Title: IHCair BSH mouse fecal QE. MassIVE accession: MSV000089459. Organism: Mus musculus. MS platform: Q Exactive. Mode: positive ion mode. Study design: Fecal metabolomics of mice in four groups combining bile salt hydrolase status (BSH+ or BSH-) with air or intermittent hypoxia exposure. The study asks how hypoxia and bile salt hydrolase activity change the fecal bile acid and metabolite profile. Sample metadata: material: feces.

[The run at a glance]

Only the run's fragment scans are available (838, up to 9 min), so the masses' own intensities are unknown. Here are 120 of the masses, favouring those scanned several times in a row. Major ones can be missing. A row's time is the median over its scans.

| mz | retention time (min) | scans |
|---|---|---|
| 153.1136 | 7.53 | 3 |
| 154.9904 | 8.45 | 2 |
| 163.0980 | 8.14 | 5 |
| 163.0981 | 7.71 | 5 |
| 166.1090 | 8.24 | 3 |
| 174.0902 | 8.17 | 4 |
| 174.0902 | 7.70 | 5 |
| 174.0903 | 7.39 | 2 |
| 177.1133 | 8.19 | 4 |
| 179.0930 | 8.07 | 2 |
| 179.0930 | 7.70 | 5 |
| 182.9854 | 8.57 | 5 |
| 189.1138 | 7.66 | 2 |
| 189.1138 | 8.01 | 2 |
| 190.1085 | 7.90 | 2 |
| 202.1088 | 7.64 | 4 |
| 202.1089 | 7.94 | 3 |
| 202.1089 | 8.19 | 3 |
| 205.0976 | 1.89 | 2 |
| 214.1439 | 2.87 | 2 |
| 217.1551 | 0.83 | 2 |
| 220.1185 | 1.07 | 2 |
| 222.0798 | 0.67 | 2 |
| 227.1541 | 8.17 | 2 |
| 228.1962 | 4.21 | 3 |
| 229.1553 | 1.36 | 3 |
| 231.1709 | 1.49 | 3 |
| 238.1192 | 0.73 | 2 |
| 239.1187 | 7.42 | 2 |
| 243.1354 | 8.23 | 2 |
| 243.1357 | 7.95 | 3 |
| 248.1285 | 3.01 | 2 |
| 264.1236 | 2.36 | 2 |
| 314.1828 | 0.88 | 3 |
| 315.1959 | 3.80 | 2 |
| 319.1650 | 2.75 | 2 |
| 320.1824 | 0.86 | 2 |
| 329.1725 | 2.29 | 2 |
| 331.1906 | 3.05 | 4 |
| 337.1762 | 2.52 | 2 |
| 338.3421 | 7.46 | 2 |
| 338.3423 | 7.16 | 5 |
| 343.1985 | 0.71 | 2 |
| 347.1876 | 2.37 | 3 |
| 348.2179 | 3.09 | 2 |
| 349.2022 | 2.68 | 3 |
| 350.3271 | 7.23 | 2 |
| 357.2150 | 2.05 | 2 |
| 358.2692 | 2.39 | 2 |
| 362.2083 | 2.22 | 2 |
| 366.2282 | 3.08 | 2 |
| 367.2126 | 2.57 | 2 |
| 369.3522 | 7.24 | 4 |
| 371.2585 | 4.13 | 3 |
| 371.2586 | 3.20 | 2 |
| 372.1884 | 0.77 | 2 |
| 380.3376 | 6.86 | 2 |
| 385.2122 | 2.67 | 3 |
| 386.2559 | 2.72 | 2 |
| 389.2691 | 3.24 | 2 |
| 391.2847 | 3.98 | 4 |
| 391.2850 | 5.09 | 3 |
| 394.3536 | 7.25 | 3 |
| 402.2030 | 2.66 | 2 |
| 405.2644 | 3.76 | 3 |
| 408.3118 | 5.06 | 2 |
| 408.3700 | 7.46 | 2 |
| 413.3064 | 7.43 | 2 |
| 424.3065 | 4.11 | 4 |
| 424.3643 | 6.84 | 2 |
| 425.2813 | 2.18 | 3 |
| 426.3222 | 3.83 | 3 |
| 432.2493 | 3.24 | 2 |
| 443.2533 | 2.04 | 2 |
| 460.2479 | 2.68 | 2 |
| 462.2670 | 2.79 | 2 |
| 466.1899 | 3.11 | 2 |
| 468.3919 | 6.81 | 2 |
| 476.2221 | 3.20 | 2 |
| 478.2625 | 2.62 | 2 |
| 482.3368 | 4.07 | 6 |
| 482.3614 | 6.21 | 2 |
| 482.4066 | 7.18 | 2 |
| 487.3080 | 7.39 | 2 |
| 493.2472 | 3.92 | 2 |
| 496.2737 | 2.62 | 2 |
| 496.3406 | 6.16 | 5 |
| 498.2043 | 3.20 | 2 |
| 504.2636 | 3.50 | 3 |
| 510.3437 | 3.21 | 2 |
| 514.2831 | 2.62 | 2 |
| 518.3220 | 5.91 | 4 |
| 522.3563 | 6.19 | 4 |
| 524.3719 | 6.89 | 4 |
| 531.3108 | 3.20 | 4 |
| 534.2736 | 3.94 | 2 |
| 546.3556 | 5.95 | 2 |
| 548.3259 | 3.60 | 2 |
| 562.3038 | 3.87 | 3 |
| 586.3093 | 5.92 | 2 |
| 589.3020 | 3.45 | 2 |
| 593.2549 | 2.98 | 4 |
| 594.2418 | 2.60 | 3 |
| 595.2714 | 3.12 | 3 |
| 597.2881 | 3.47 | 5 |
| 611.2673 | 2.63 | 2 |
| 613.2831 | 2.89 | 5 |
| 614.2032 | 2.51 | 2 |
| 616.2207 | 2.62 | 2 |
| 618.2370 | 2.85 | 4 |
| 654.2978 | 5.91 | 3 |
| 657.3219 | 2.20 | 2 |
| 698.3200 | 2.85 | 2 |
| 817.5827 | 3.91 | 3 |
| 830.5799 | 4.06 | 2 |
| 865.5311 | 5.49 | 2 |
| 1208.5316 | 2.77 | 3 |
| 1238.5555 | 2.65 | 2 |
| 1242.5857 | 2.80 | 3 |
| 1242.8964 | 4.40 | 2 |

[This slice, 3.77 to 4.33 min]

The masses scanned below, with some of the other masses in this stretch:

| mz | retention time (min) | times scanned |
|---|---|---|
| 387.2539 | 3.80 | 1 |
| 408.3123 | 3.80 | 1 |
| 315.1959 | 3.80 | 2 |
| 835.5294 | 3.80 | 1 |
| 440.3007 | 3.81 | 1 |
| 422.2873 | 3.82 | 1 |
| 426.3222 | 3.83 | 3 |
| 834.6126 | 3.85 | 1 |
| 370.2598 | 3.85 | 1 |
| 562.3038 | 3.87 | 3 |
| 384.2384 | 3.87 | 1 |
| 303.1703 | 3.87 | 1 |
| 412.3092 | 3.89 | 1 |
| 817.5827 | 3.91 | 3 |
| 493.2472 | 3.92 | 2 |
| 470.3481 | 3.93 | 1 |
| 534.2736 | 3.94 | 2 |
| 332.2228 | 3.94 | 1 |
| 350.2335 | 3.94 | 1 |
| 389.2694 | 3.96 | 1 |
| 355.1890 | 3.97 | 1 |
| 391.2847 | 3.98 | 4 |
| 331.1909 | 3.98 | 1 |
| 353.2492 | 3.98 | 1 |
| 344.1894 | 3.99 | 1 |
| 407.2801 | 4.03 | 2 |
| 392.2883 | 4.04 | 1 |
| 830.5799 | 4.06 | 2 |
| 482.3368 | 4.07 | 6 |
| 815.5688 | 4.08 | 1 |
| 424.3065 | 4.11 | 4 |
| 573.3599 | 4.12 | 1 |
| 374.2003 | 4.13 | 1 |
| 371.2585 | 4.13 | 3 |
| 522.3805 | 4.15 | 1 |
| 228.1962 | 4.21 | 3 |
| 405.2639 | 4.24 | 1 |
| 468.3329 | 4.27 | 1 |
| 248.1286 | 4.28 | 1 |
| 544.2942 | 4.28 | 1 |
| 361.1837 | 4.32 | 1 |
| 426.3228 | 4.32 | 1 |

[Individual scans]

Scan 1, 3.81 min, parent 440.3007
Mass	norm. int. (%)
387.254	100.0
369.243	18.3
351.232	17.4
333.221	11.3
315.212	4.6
Likely formula C24H38O6 ([M+NH4]+, ion C24H42NO6+). Class: Steroids and steroid derivatives.
Possible structures for C24H38O6 [M+NH4]+ (probability): CC(CCC(=O)O)C1CCC2C3C(=O)C(O)C4CC(O)CCC4(C)C3CC(O)C12C 15% | CC(CCC(=O)O)C1CCC2C3C(O)CC4CC(O)CCC4(C)C3C(=O)C(O)C12C 11% | CC(CCC(=O)O)C1CCC2C3C(O)CC4CC(=O)C(O)CC4(C)C3CC(O)C12C 5% | not listed 69%
Peak assignments: 351.232: C24H31O2+ | 369.243: C24H33O3+ | 387.254: C24H35O4+ (loss of 2 H2O + NH3)

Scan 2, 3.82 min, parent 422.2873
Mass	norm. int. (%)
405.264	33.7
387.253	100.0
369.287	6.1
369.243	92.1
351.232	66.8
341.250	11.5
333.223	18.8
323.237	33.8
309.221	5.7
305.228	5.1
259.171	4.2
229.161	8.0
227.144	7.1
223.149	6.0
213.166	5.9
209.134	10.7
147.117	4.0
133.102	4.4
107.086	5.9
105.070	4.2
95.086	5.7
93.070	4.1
By mass alone: 107.086 C8H11+, 95.086 C7H11+. No formula scored well. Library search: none.

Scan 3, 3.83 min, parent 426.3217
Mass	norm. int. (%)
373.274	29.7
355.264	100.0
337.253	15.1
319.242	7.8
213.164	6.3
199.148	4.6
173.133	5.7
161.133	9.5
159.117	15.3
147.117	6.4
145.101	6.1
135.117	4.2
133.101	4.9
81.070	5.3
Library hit: cholic acid; C24H40O5; [M+NH4]+; CC(CCC(=O)O)C1CCC2C3C(O)CC4CC(O)CCC4(C)C3CC(O)C12C. Class: Lipids and lipid-like molecules / Steroids and steroid derivatives.
Peak assignments: 81.070: C6H9+ | 133.101: C10H13+ | 135.117: C10H15+ | 145.101: C11H13+ | 147.117: C11H15+ | 159.117: C12H15+ | 161.133: C12H17+ | 173.133: C13H17+ | 199.148: C15H19+ | 213.164: C16H21+ | 337.253: C24H33O+ | 355.264: C24H35O2+ | 373.274: C24H37O3+ (loss of 2 H2O + NH3)

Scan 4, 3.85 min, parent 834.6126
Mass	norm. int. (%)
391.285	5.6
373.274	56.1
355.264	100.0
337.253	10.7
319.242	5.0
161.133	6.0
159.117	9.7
Elutes with scan 3, and the two masses fit one molecule, C24H40O5, as [M+NH4]+ there and [2M+NH4]+ here. From this scan alone: [2M+NH4]+ of C24H40O5; best candidate, uncertain: Muricholic acid, CC(CCC(=O)O)C1CCC2C3C(O)C(O)C4CC(O)CCC4(C)C3CCC12C. Class: Steroids and steroid derivatives. This ion alone may not settle the call.
Peak assignments: 159.117: C12H15+ | 161.133: C12H17+ | 319.242: C24H31+ | 337.253: C24H33O+ | 355.264: C24H35O2+ | 373.274: C24H37O3+ | 391.285: C24H39O4+

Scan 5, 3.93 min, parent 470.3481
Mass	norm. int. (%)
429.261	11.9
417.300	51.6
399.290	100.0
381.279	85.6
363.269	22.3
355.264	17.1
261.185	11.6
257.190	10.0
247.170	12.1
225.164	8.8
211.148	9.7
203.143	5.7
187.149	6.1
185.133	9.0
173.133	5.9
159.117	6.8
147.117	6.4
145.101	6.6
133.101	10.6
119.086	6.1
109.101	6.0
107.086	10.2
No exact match. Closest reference: trihydroxycholestanoic acid, CC(CCCC(C)C1CCC2C3C(O)CC4CC(O)CCC4(C)C3CC(O)C12C)C(=O)O ([M+NH4]+ 468.3684), shifted by +1.9793 (+O -CH2). Likely C26H44O6, observed as [M+NH4]+. Treat the relationship as a lead only.
Peak assignments: 107.086: C8H11+ | 109.101: C8H13+ | 119.086: C9H11+ | 133.101: C10H13+ | 145.101: C11H13+ | 147.117: C11H15+ | 159.117: C12H15+ | 173.133: C13H17+ | 185.133: C14H17+ | 187.149: C14H19+ | 203.143: C14H19O+ | 225.164: C17H21+ | 257.190: C18H25O+ | 381.279: C26H37O2+ | 399.290: C26H39O3+ | 417.300: C26H41O4+ (loss of 2 H2O + NH3)

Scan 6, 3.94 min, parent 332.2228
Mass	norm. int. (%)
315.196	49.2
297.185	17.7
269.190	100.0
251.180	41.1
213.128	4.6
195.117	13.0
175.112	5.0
Composition C20H30NO3+; not identified further.
Peak assignments: 175.112: C12H15O+ (loss of C8H15NO2) | 213.128: C15H17O+ (loss of C5H13NO2) | 251.180: C19H23+ | 269.190: C19H25O+ (loss of CH5NO2) | 297.185: C20H25O2+ (loss of H2O + NH3) | 315.196: C20H27O3+ (loss of NH3)

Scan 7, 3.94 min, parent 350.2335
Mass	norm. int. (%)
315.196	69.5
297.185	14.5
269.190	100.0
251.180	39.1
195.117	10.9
[M+NH4]+ of C20H28O4; a weak lead is CC(C)(O)c1ccc2c(c1)C(O)CC1C(C)(C(=O)O)CCCC21C or something close to it.
Possible structures for C20H28O4 [M+NH4]+ (probability): CC(C)(O)c1ccc2c(c1)C(O)CC1C(C)(C(=O)O)CCCC21C 27% | CC(CO)c1ccc2c(c1)C(O)CC1C(C)(C(=O)O)CCCC21C 12% | 1beta,7beta-Dihydroxydehydroabietic acid, CC(C)c1ccc2c(c1)C(O)CC1C(C)(C(=O)O)CCC(O)C21C 5% | CC(C)(O)c1ccc2c(c1)CCC1C(C)(C(=O)O)CCC(O)C21C 3% | CC(O)(CO)c1ccc2c(c1)CCC1C(C)(C(=O)O)CCCC21C 3% | not listed 50%
Peak assignments: 251.180: C19H23+ | 269.190: C19H25O+ | 297.185: C20H25O2+ (loss of 2 H2O + NH3) | 315.196: C20H27O3+ (loss of H2O + NH3)

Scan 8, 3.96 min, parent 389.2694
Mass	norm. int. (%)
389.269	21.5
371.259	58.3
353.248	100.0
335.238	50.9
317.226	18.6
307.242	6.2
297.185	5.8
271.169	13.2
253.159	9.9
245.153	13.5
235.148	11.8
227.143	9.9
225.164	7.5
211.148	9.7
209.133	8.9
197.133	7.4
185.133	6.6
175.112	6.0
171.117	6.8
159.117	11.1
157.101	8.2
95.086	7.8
Composition C24H37O4+; not identified further. Class: Steroids and steroid derivatives.
Peak assignments: 95.086: C7H11+ | 157.101: C12H13+ | 159.117: C12H15+ | 171.117: C13H15+ | 175.112: C12H15O+ | 185.133: C14H17+ | 197.133: C15H17+ (loss of C9H20O4) | 209.133: C16H17+ | 211.148: C16H19+ (loss of C8H18O4) | 225.164: C17H21+ (loss of C7H16O4) | 227.143: C16H19O+ (loss of C8H18O3) | 245.153: C16H21O2+ (loss of C8H16O2) | 271.169: C18H23O2+ (loss of C6H14O2) | 307.242: C23H31+ | 317.226: C24H29+ | 335.238: C24H31O+ (loss of 3 H2O) | 353.248: C24H33O2+ (loss of 2 H2O) | 371.259: C24H35O3+ (loss of H2O) | 389.269: C24H37O4+ precursor

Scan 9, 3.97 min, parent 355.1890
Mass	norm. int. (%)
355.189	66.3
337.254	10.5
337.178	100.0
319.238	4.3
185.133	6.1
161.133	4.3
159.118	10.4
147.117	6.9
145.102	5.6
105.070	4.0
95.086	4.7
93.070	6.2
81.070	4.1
Appears at about the same time as scan 7, and the two masses fit one molecule, C20H28O4, as [M+NH4]+ there and [M+Na]+ here. That would make the ion C20H28NaO4+.
Peak assignments: 81.070: C6H9+ | 93.070: C7H9+ | 95.086: C7H11+ | 105.070: C8H9+ | 145.102: C11H13+ | 147.117: C11H15+ | 159.118: C12H15+ (loss of C8H13NaO4) | 161.133: C12H17+ (loss of C8H11NaO4) | 185.133: C14H17+ (loss of C6H11NaO4) | 337.178: C20H26NaO3+ (loss of H2O) | 355.189: C20H28NaO4+ precursor

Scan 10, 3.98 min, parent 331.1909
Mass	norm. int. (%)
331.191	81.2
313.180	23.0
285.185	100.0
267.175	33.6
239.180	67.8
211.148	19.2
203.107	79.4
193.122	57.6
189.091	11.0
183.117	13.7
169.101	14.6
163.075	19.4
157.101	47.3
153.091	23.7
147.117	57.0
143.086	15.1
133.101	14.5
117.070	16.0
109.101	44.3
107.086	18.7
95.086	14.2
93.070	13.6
Likely formula C20H26O4 ([M+H]+, ion C20H27O4+).
Possible structures for C20H26O4 [M+H]+ (probability): CC(C(=O)O)c1ccc2c(c1)CCC1C(C)(C(=O)O)CCCC21C 24% | 15-Hydroxy-7-oxodehydroabietic acid, CC(C)(O)c1ccc2c(c1)C(=O)CC1C(C)(C(=O)O)CCCC21C 5% | not listed 71%
Peak assignments: 93.070: C7H9+ | 95.086: C7H11+ | 107.086: C8H11+ | 109.101: C8H13+ | 117.070: C9H9+ | 133.101: C10H13+ (loss of C10H14O4) | 143.086: C11H11+ (loss of C9H16O4) | 147.117: C11H15+ (loss of C9H12O4) | 153.091: C9H13O2+ (loss of C11H14O2) | 157.101: C12H13+ (loss of C8H14O4) | 163.075: C10H11O2+ (loss of C10H16O2) | 169.101: C13H13+ (loss of C7H14O4) | 183.117: C14H15+ (loss of C6H12O4) | 189.091: C12H13O2+ (loss of C8H14O2) | 193.122: C12H17O2+ (loss of C8H10O2) | 203.107: C13H15O2+ (loss of C7H12O2) | 211.148: C16H19+ (loss of C4H8O4) | 239.180: C18H23+ (loss of C2H4O4) | 267.175: C19H23O+ (loss of CH2O2 + H2O) | 285.185: C19H25O2+ (loss of CH2O2) | 313.180: C20H25O3+ (loss of H2O) | 331.191: C20H27O4+ precursor

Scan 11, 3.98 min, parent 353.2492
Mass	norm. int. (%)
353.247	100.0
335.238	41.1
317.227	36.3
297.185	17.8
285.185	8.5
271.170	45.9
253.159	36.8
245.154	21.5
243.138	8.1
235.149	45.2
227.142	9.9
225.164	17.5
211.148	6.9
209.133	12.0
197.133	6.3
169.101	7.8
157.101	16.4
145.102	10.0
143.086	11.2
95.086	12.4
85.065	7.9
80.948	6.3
Best ion formula, uncertain: C24H33O2+.
Peak assignments: 85.065: C5H9O+ | 95.086: C7H11+ | 143.086: C11H11+ | 145.102: C11H13+ | 157.101: C12H13+ (loss of C12H20O2) | 169.101: C13H13+ (loss of C11H20O2) | 197.133: C15H17+ (loss of C9H16O2) | 209.133: C16H17+ (loss of C8H16O2) | 211.148: C16H19+ (loss of C8H14O2) | 225.164: C17H21+ (loss of C7H12O2) | 235.149: C18H19+ (loss of C6H14O2) | 243.138: C16H19O2+ (loss of C8H14) | 245.154: C16H21O2+ (loss of C8H12) | 253.159: C18H21O+ (loss of C6H12O) | 271.170: C18H23O2+ (loss of C6H10) | 285.185: C19H25O2+ (loss of C5H8) | 297.185: C20H25O2+ (loss of C4H8) | 317.227: C24H29+ (loss of 2 H2O) | 335.238: C24H31O+ (loss of H2O) | 353.247: C24H33O2+ precursor

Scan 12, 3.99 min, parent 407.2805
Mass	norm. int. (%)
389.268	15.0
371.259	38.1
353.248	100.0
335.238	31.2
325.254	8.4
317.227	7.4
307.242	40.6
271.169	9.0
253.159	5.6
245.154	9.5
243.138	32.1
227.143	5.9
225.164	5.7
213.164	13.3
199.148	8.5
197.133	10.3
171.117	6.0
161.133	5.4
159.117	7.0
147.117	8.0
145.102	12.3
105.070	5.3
[M+H]+ of 3-alpha-7-beta-12-keto (C24H38O5); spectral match. CC(CCC(=O)O)C1CCC2C3C(O)CC4CC(O)CCC4(C)C3CC(=O)C12C.
Peak assignments: 105.070: C8H9+ | 145.102: C11H13+ | 147.117: C11H15+ | 159.117: C12H15+ | 161.133: C12H17+ | 171.117: C13H15+ | 197.133: C15H17+ | 199.148: C15H19+ | 213.164: C16H21+ (loss of C8H18O5) | 245.154: C16H21O2+ (loss of C8H18O3) | 307.242: C23H31+ | 317.227: C24H29+ | 325.254: C23H33O+ | 335.238: C24H31O+ | 353.248: C24H33O2+ (loss of 3 H2O) | 371.259: C24H35O3+ (loss of 2 H2O) | 389.268: C24H37O4+ (loss of H2O)

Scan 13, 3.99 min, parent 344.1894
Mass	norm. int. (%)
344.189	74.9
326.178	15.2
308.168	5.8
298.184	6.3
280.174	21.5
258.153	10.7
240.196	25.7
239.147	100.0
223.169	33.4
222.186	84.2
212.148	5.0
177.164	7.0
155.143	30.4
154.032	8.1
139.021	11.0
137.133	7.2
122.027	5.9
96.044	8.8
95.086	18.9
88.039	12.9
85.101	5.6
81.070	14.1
Likely formula C17H29NO4S ([M+H]+, ion C17H30NO4S+). Class: Carboxylic acids and derivatives.
Peak assignments: 81.070: C6H9+ | 85.101: C6H13+ | 88.039: C3H6NO2+ | 95.086: C7H11+ | 96.044: C5H6NO+ | 122.027: C3H8NO2S+ | 137.133: C10H17+ | 139.021: C7H7OS+ | 154.032: C7H8NOS+ (loss of C10H22O3) | 155.143: C10H19O+ (loss of C7H11NO3S) | 177.164: C13H21+ (loss of C4H9NO4S) | 212.148: C12H22NS+ (loss of C5H8O4) | 222.186: C14H24NO+ (loss of C3H6O3S) | 223.169: C14H23O2+ (loss of C3H7NO2S) | 239.147: C14H23OS+ (loss of C3H7NO3) | 240.196: C14H26NO2+ (loss of C3H4O2S) | 258.153: C13H24NO2S+ (loss of C4H6O2) | 280.174: C16H26NOS+ (loss of CH2O2 + H2O) | 298.184: C16H28NO2S+ (loss of CH2O2) | 308.168: C17H26NO2S+ (loss of 2 H2O) | 326.178: C17H28NO3S+ (loss of H2O) | 344.189: C17H30NO4S+ precursor

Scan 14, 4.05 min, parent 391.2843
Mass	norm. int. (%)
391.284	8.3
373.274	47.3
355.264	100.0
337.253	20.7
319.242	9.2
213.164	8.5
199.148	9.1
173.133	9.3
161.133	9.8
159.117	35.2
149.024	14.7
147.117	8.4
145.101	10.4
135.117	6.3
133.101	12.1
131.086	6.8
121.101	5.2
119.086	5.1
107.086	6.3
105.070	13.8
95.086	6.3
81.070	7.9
Likely formula C24H38O4 ([M+H]+, ion C24H39O4+). Class: Steroids and steroid derivatives.
Possible structures for C24H38O4 [M+H]+ (probability): CC(CCC(=O)O)C1CCC2C3CC(=O)C4CC(O)CCC4(C)C3CCC12C 9% | 3beta,7beta-Dihydroxychol-5-en-24-oic Acid, CC(CCC(=O)O)C1CCC2C3C(O)C=C4CC(O)CCC4(C)C3CCC12C 5% | not listed 86%
Peak assignments: 81.070: C6H9+ | 95.086: C7H11+ | 105.070: C8H9+ | 107.086: C8H11+ | 119.086: C9H11+ | 121.101: C9H13+ | 131.086: C10H11+ | 133.101: C10H13+ | 135.117: C10H15+ | 145.101: C11H13+ | 147.117: C11H15+ | 149.024: C8H5O3+ | 159.117: C12H15+ | 161.133: C12H17+ | 173.133: C13H17+ | 199.148: C15H19+ (loss of C9H20O4) | 213.164: C16H21+ (loss of C8H18O4) | 319.242: C24H31+ | 337.253: C24H33O+ (loss of 3 H2O) | 355.264: C24H35O2+ (loss of 2 H2O) | 373.274: C24H37O3+ (loss of H2O) | 391.284: C24H39O4+ precursor

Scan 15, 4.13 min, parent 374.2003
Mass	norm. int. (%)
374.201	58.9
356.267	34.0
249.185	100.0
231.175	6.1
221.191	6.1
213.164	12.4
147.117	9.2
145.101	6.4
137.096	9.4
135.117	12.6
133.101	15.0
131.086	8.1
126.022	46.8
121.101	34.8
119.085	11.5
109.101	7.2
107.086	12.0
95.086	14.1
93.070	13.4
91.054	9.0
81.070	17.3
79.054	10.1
Ranked ion formulas (unconfirmed): C18H32NO5S+ 0.87. Top candidate: [M+H]+ of C18H31NO5S. Assuming C18H32NO5S+: assigned ions: 249.185 C16H25O2+, 231.175 C16H23O+, 221.191 C15H25O+, 213.164 C16H21+, 147.117 C11H15+, 145.101 C11H13+, 137.096 C9H13O+, 135.117 C10H15+, 133.101 C10H13+, 131.086 C10H11+, 126.022 C2H8NO3S+, 121.101 C9H13+, 119.085 C9H11+, 109.101 C8H13+, 107.086 C8H11+, 95.086 C7H11+, 93.070 C7H9+, 91.054 C7H7+, 81.070 C6H9+, 79.054 C6H7+. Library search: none.

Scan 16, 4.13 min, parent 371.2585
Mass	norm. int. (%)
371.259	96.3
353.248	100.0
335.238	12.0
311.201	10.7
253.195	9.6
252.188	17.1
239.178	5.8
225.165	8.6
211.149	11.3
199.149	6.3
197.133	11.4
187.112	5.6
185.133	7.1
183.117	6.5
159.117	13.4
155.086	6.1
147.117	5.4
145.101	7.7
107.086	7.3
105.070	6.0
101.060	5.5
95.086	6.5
Composition C24H35O3+; not identified further. Class: Steroids and steroid derivatives.
Peak assignments: 95.086: C7H11+ | 101.060: C5H9O2+ | 105.070: C8H9+ | 107.086: C8H11+ | 145.101: C11H13+ | 147.117: C11H15+ | 155.086: C12H11+ | 159.117: C12H15+ | 183.117: C14H15+ (loss of C10H20O3) | 185.133: C14H17+ (loss of C10H18O3) | 187.112: C13H15O+ (loss of C11H20O2) | 197.133: C15H17+ (loss of C9H18O3) | 199.149: C15H19+ (loss of C9H16O3) | 211.149: C16H19+ (loss of C8H16O3) | 225.165: C17H21+ (loss of C7H14O3) | 252.188: C19H24+• | 253.195: C19H25+ (loss of C5H10O3) | 311.201: C21H27O2+ (loss of C3H8O) | 335.238: C24H31O+ (loss of 2 H2O) | 353.248: C24H33O2+ (loss of H2O) | 371.259: C24H35O3+ precursor

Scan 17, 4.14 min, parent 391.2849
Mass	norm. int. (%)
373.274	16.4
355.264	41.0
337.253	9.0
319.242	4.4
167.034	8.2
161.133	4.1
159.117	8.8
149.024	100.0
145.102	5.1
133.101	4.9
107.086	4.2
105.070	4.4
Composition C24H39O4+; not identified further. Class: Steroids and steroid derivatives.
Peak assignments: 105.070: C8H9+ | 107.086: C8H11+ | 133.101: C10H13+ | 145.102: C11H13+ | 149.024: C8H5O3+ | 159.117: C12H15+ | 161.133: C12H17+ | 167.034: C8H7O4+ | 319.242: C24H31+ | 337.253: C24H33O+ (loss of 3 H2O) | 355.264: C24H35O2+ (loss of 2 H2O) | 373.274: C24H37O3+ (loss of H2O)

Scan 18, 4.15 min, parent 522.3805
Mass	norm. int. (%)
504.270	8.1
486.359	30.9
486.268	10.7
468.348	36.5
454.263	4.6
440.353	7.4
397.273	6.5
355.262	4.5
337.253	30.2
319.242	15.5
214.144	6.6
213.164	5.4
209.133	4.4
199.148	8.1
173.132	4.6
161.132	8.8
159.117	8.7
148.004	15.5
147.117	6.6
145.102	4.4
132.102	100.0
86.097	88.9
Likely formula C30H51NO6 ([M+H]+, ion C30H52NO6+). Class: Steroids and steroid derivatives.
Possible structures for C30H51NO6 [M+H]+ (probability): CC(C)CC(NC(=O)CCC(C)C1CCC2C3C(O)C(O)C4CC(O)CCC4(C)C3CCC12C)C(=O)O (in silico) 20% | Ile/Leu-gMCA, CCC(C)C(NC(=O)CCC(C)C1CCC2C3C(O)C(O)C4CC(O)CCC4(C)C3CCC12C)C(=O)O (in silico) 3% | not listed 77%
Peak assignments: 86.097: C5H12N+ | 132.102: C6H14NO2+ | 145.102: C11H13+ | 147.117: C11H15+ | 159.117: C12H15+ | 161.132: C12H17+ | 173.132: C13H17+ | 199.148: C15H19+ | 209.133: C16H17+ | 213.164: C16H21+ | 214.144: C11H20NO3+ | 440.353: C29H46NO2+ | 468.348: C30H46NO3+ (loss of 3 H2O) | 486.359: C30H48NO4+ (loss of 2 H2O)

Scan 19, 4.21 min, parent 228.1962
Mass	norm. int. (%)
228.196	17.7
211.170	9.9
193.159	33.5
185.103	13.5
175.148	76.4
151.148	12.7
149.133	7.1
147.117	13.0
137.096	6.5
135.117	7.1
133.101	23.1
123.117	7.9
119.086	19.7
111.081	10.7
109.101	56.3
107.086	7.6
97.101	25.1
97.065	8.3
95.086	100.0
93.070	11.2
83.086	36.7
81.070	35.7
Composition C13H26NO2+; not identified further.
Peak assignments: 81.070: C6H9+ (loss of C7H17NO2) | 83.086: C6H11+ (loss of C7H15NO2) | 93.070: C7H9+ | 95.086: C7H11+ (loss of C6H15NO2) | 97.065: C6H9O+ (loss of C7H17NO) | 97.101: C7H13+ (loss of C6H13NO2) | 107.086: C8H11+ | 109.101: C8H13+ (loss of C5H13NO2) | 111.081: C7H11O+ (loss of C6H15NO) | 119.086: C9H11+ | 123.117: C9H15+ (loss of C4H11NO2) | 133.101: C10H13+ | 135.117: C10H15+ | 147.117: C11H15+ | 149.133: C11H17+ | 151.148: C11H19+ (loss of C2H7NO2) | 175.148: C13H19+ (loss of 2 H2O + NH3) | 193.159: C13H21O+ (loss of H2O + NH3) | 211.170: C13H23O2+ (loss of NH3) | 228.196: C13H26NO2+ precursor

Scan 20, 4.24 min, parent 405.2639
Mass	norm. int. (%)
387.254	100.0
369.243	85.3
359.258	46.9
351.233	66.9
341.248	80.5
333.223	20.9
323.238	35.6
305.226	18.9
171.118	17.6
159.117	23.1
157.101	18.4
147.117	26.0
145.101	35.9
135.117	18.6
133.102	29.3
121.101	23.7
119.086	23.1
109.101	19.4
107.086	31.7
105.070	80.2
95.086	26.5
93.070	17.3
Likely formula C24H36O5 ([M+H]+, ion C24H37O5+). Class: Steroids and steroid derivatives.
Possible structures for C24H36O5 [M+H]+ (probability): 6,7-diketolithocholic acid, CC(CCC(=O)O)C1CCC2C3C(=O)C(=O)C4CC(O)CCC4(C)C3CCC12C 5% | CC(CCC(=O)O)C1CCC2C3CCC4CC(O)C(=O)C(=O)C4(C)C3CCC12C 4% | 2beta,3beta-Dihydroxy-6-oxo-5alpha-chol-7-en-24-oic acid, CC(CCC(=O)O)C1CCC2C3=CC(=O)C4CC(O)C(O)CC4(C)C3CCC21C 4% | not listed 87%
Peak assignments: 93.070: C7H9+ | 95.086: C7H11+ | 105.070: C8H9+ | 107.086: C8H11+ | 109.101: C8H13+ | 119.086: C9H11+ | 121.101: C9H13+ | 133.102: C10H13+ | 135.117: C10H15+ | 145.101: C11H13+ | 147.117: C11H15+ | 157.101: C12H13+ | 159.117: C12H15+ | 171.118: C13H15+ | 305.226: C23H29+ | 323.238: C23H31O+ | 341.248: C23H33O2+ (loss of CH2O2 + H2O) | 351.233: C24H31O2+ (loss of 3 H2O) | 359.258: C23H35O3+ (loss of CH2O2) | 369.243: C24H33O3+ (loss of 2 H2O) | 387.254: C24H35O4+ (loss of H2O)

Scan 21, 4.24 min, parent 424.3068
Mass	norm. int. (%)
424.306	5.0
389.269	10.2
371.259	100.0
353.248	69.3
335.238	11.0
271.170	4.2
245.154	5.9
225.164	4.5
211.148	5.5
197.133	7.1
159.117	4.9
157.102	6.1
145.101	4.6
This mass peaks at the same time as that of scan 12, and the two masses fit one molecule, C24H38O5, as [M+H]+ there and [M+NH4]+ here. That would make the ion C24H42NO5+.
Peak assignments: 145.101: C11H13+ | 157.102: C12H13+ | 159.117: C12H15+ | 197.133: C15H17+ | 211.148: C16H19+ | 225.164: C17H21+ | 335.238: C24H31O+ | 353.248: C24H33O2+ | 371.259: C24H35O3+ (loss of 2 H2O + NH3) | 389.269: C24H37O4+ (loss of H2O + NH3) | 424.306: C24H42NO5+ precursor

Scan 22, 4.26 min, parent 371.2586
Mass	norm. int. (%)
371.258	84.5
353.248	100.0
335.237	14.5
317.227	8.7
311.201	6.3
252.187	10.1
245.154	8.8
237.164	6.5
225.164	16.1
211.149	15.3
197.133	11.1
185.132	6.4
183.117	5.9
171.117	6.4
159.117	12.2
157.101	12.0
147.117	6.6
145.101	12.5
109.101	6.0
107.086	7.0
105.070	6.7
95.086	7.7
Composition C24H35O3+; not identified further. Class: Steroids and steroid derivatives. Possibly formed in the source.
Peak assignments: 95.086: C7H11+ | 105.070: C8H9+ | 107.086: C8H11+ | 109.101: C8H13+ | 145.101: C11H13+ | 147.117: C11H15+ | 157.101: C12H13+ | 159.117: C12H15+ | 171.117: C13H15+ | 183.117: C14H15+ (loss of C10H20O3) | 185.132: C14H17+ (loss of C10H18O3) | 197.133: C15H17+ (loss of C9H18O3) | 211.149: C16H19+ (loss of C8H16O3) | 225.164: C17H21+ (loss of C7H14O3) | 237.164: C18H21+ (loss of C6H14O3) | 245.154: C16H21O2+ (loss of C8H14O) | 252.187: C19H24+• | 311.201: C21H27O2+ (loss of C3H8O) | 317.227: C24H29+ (loss of 3 H2O) | 335.237: C24H31O+ (loss of 2 H2O) | 353.248: C24H33O2+ (loss of H2O) | 371.258: C24H35O3+ precursor

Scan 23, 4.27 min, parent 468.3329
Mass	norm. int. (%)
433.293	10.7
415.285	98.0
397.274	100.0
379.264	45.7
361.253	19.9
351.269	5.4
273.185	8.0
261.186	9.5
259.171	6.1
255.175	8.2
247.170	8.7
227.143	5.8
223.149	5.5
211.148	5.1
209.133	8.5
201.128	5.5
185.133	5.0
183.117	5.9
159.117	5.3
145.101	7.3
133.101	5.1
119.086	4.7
Composition C26H46NO6+; not identified further. Class: Steroids and steroid derivatives.
Peak assignments: 119.086: C9H11+ | 133.101: C10H13+ | 145.101: C11H13+ | 159.117: C12H15+ | 183.117: C14H15+ | 185.133: C14H17+ | 201.128: C14H17O+ | 209.133: C16H17+ | 211.148: C16H19+ | 223.149: C17H19+ | 227.143: C16H19O+ | 247.170: C16H23O2+ | 255.175: C18H23O+ | 261.186: C17H25O2+ | 351.269: C25H35O+ | 379.264: C26H35O2+ | 397.274: C26H37O3+ | 415.285: C26H39O4+ (loss of 2 H2O + NH3)

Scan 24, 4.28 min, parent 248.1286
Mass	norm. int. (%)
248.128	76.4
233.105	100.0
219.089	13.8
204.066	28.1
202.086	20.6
Likely formula C14H17NO3 ([M+H]+, ion C14H18NO3+).
Peak assignments: 202.086: C12H12NO2+ (loss of C2H6O) | 204.066: C11H10NO3+ (loss of C3H8) | 219.089: C12H13NO3+• | 233.105: C13H15NO3+• | 248.128: C14H18NO3+ precursor

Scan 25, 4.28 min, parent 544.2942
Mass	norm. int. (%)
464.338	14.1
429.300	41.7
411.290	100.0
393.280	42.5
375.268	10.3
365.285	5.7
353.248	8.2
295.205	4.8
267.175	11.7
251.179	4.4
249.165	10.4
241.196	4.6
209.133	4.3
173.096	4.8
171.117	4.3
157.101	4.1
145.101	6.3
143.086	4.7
Best ion formula, uncertain: C27H46NO8S+.

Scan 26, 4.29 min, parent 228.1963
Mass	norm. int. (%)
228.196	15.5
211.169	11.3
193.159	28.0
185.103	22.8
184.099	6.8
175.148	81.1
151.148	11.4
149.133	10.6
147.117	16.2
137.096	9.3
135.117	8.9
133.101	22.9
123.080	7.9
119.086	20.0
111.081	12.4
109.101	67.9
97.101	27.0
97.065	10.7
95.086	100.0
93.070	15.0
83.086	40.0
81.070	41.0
Composition C13H26NO2+; not identified further. Class: Fatty Acyls.
Peak assignments: 81.070: C6H9+ (loss of C7H17NO2) | 83.086: C6H11+ (loss of C7H15NO2) | 93.070: C7H9+ | 95.086: C7H11+ (loss of C6H15NO2) | 97.065: C6H9O+ (loss of C7H17NO) | 97.101: C7H13+ (loss of C6H13NO2) | 109.101: C8H13+ (loss of C5H13NO2) | 111.081: C7H11O+ (loss of C6H15NO) | 119.086: C9H11+ | 123.080: C8H11O+ | 133.101: C10H13+ | 135.117: C10H15+ | 147.117: C11H15+ | 149.133: C11H17+ | 151.148: C11H19+ (loss of C2H7NO2) | 175.148: C13H19+ (loss of 2 H2O + NH3) | 193.159: C13H21O+ (loss of H2O + NH3) | 211.169: C13H23O2+ (loss of NH3) | 228.196: C13H26NO2+ precursor

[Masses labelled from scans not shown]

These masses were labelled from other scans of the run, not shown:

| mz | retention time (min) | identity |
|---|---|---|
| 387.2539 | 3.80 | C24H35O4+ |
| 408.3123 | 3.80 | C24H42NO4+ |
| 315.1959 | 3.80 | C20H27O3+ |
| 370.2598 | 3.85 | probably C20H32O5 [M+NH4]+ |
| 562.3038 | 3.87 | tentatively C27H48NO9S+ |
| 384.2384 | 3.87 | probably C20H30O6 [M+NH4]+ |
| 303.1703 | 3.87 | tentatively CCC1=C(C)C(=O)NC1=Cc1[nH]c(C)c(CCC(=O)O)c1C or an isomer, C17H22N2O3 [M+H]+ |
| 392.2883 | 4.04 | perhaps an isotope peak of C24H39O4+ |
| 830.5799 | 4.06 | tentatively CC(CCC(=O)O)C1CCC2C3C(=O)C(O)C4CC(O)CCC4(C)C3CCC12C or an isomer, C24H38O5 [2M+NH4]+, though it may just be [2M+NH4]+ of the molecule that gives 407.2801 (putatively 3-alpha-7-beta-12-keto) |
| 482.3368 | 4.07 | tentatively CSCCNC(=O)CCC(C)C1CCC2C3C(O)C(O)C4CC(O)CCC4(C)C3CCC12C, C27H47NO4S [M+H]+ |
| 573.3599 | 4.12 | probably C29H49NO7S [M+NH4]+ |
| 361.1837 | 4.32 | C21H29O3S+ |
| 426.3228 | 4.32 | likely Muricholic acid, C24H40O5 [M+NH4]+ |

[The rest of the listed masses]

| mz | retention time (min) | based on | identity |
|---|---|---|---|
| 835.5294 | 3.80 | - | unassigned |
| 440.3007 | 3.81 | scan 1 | probably C24H38O6 [M+NH4]+ |
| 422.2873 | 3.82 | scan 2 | unassigned |
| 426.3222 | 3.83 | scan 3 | putatively cholic acid, C24H40O5 [M+NH4]+ |
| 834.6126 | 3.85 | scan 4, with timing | tentatively Muricholic acid, C24H40O5 [2M+NH4]+, though it may just be [2M+NH4]+ of the molecule that gives 426.3222 (putatively cholic acid) |
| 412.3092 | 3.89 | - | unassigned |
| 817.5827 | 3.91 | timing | probably [2M+H]+ of the molecule that gives 426.3222 (putatively cholic acid) |
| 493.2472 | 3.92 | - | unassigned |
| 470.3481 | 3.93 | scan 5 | probably C26H44O6 [M+NH4]+ |
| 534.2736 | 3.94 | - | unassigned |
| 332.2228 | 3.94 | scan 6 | C20H30NO3+ |
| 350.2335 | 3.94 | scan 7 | tentatively CC(C)(O)c1ccc2c(c1)C(O)CC1C(C)(C(=O)O)CCCC21C or an isomer, C20H28O4 [M+NH4]+ |
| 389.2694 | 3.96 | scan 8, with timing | probably [M+H-H2O]+ of the molecule that gives 407.2801 (putatively 3-alpha-7-beta-12-keto) |
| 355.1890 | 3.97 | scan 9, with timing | probably [M+Na]+ of the molecule that gives 350.2335 (C20H28O4) |
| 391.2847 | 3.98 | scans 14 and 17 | probably C24H38O4 [M+H]+ |
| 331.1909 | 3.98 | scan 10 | probably C20H26O4 [M+H]+ |
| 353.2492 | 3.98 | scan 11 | tentatively C24H33O2+ |
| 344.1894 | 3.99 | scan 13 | probably C17H29NO4S [M+H]+ |
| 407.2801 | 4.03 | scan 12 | putatively 3-alpha-7-beta-12-keto, C24H38O5 [M+H]+ |
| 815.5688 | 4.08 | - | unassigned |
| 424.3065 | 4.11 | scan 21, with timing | probably [M+NH4]+ of the molecule that gives 407.2801 (putatively 3-alpha-7-beta-12-keto) |
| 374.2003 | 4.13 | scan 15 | unassigned |
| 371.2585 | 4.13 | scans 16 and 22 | C24H35O3+ |
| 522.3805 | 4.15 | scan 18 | probably C30H51NO6 [M+H]+ |
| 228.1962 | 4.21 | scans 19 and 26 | C13H26NO2+ |
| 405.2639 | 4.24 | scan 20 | probably C24H36O5 [M+H]+ |
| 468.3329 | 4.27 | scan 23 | C26H46NO6+ |
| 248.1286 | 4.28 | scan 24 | probably C14H17NO3 [M+H]+ |
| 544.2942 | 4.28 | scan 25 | tentatively C27H46NO8S+ |

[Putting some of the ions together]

- At 3.83 min, 2 masses probably come from one molecule, putatively cholic acid (C24H40O5): 426.3222 [M+NH4]+ and 817.5827 [2M+H]+.
- At 3.94 min, 2 masses probably come from one molecule, tentatively CC(C)(O)c1ccc2c(c1)C(O)CC1C(C)(C(=O)O)CCCC21C or an isomer (C20H28O4): 350.2335 [M+NH4]+ and 355.1890 [M+Na]+.
- At 4.03 min, 3 masses probably come from one molecule, putatively 3-alpha-7-beta-12-keto (C24H38O5): 407.2801 [M+H]+, 424.3065 [M+NH4]+ and 389.2694 [M+H-H2O]+.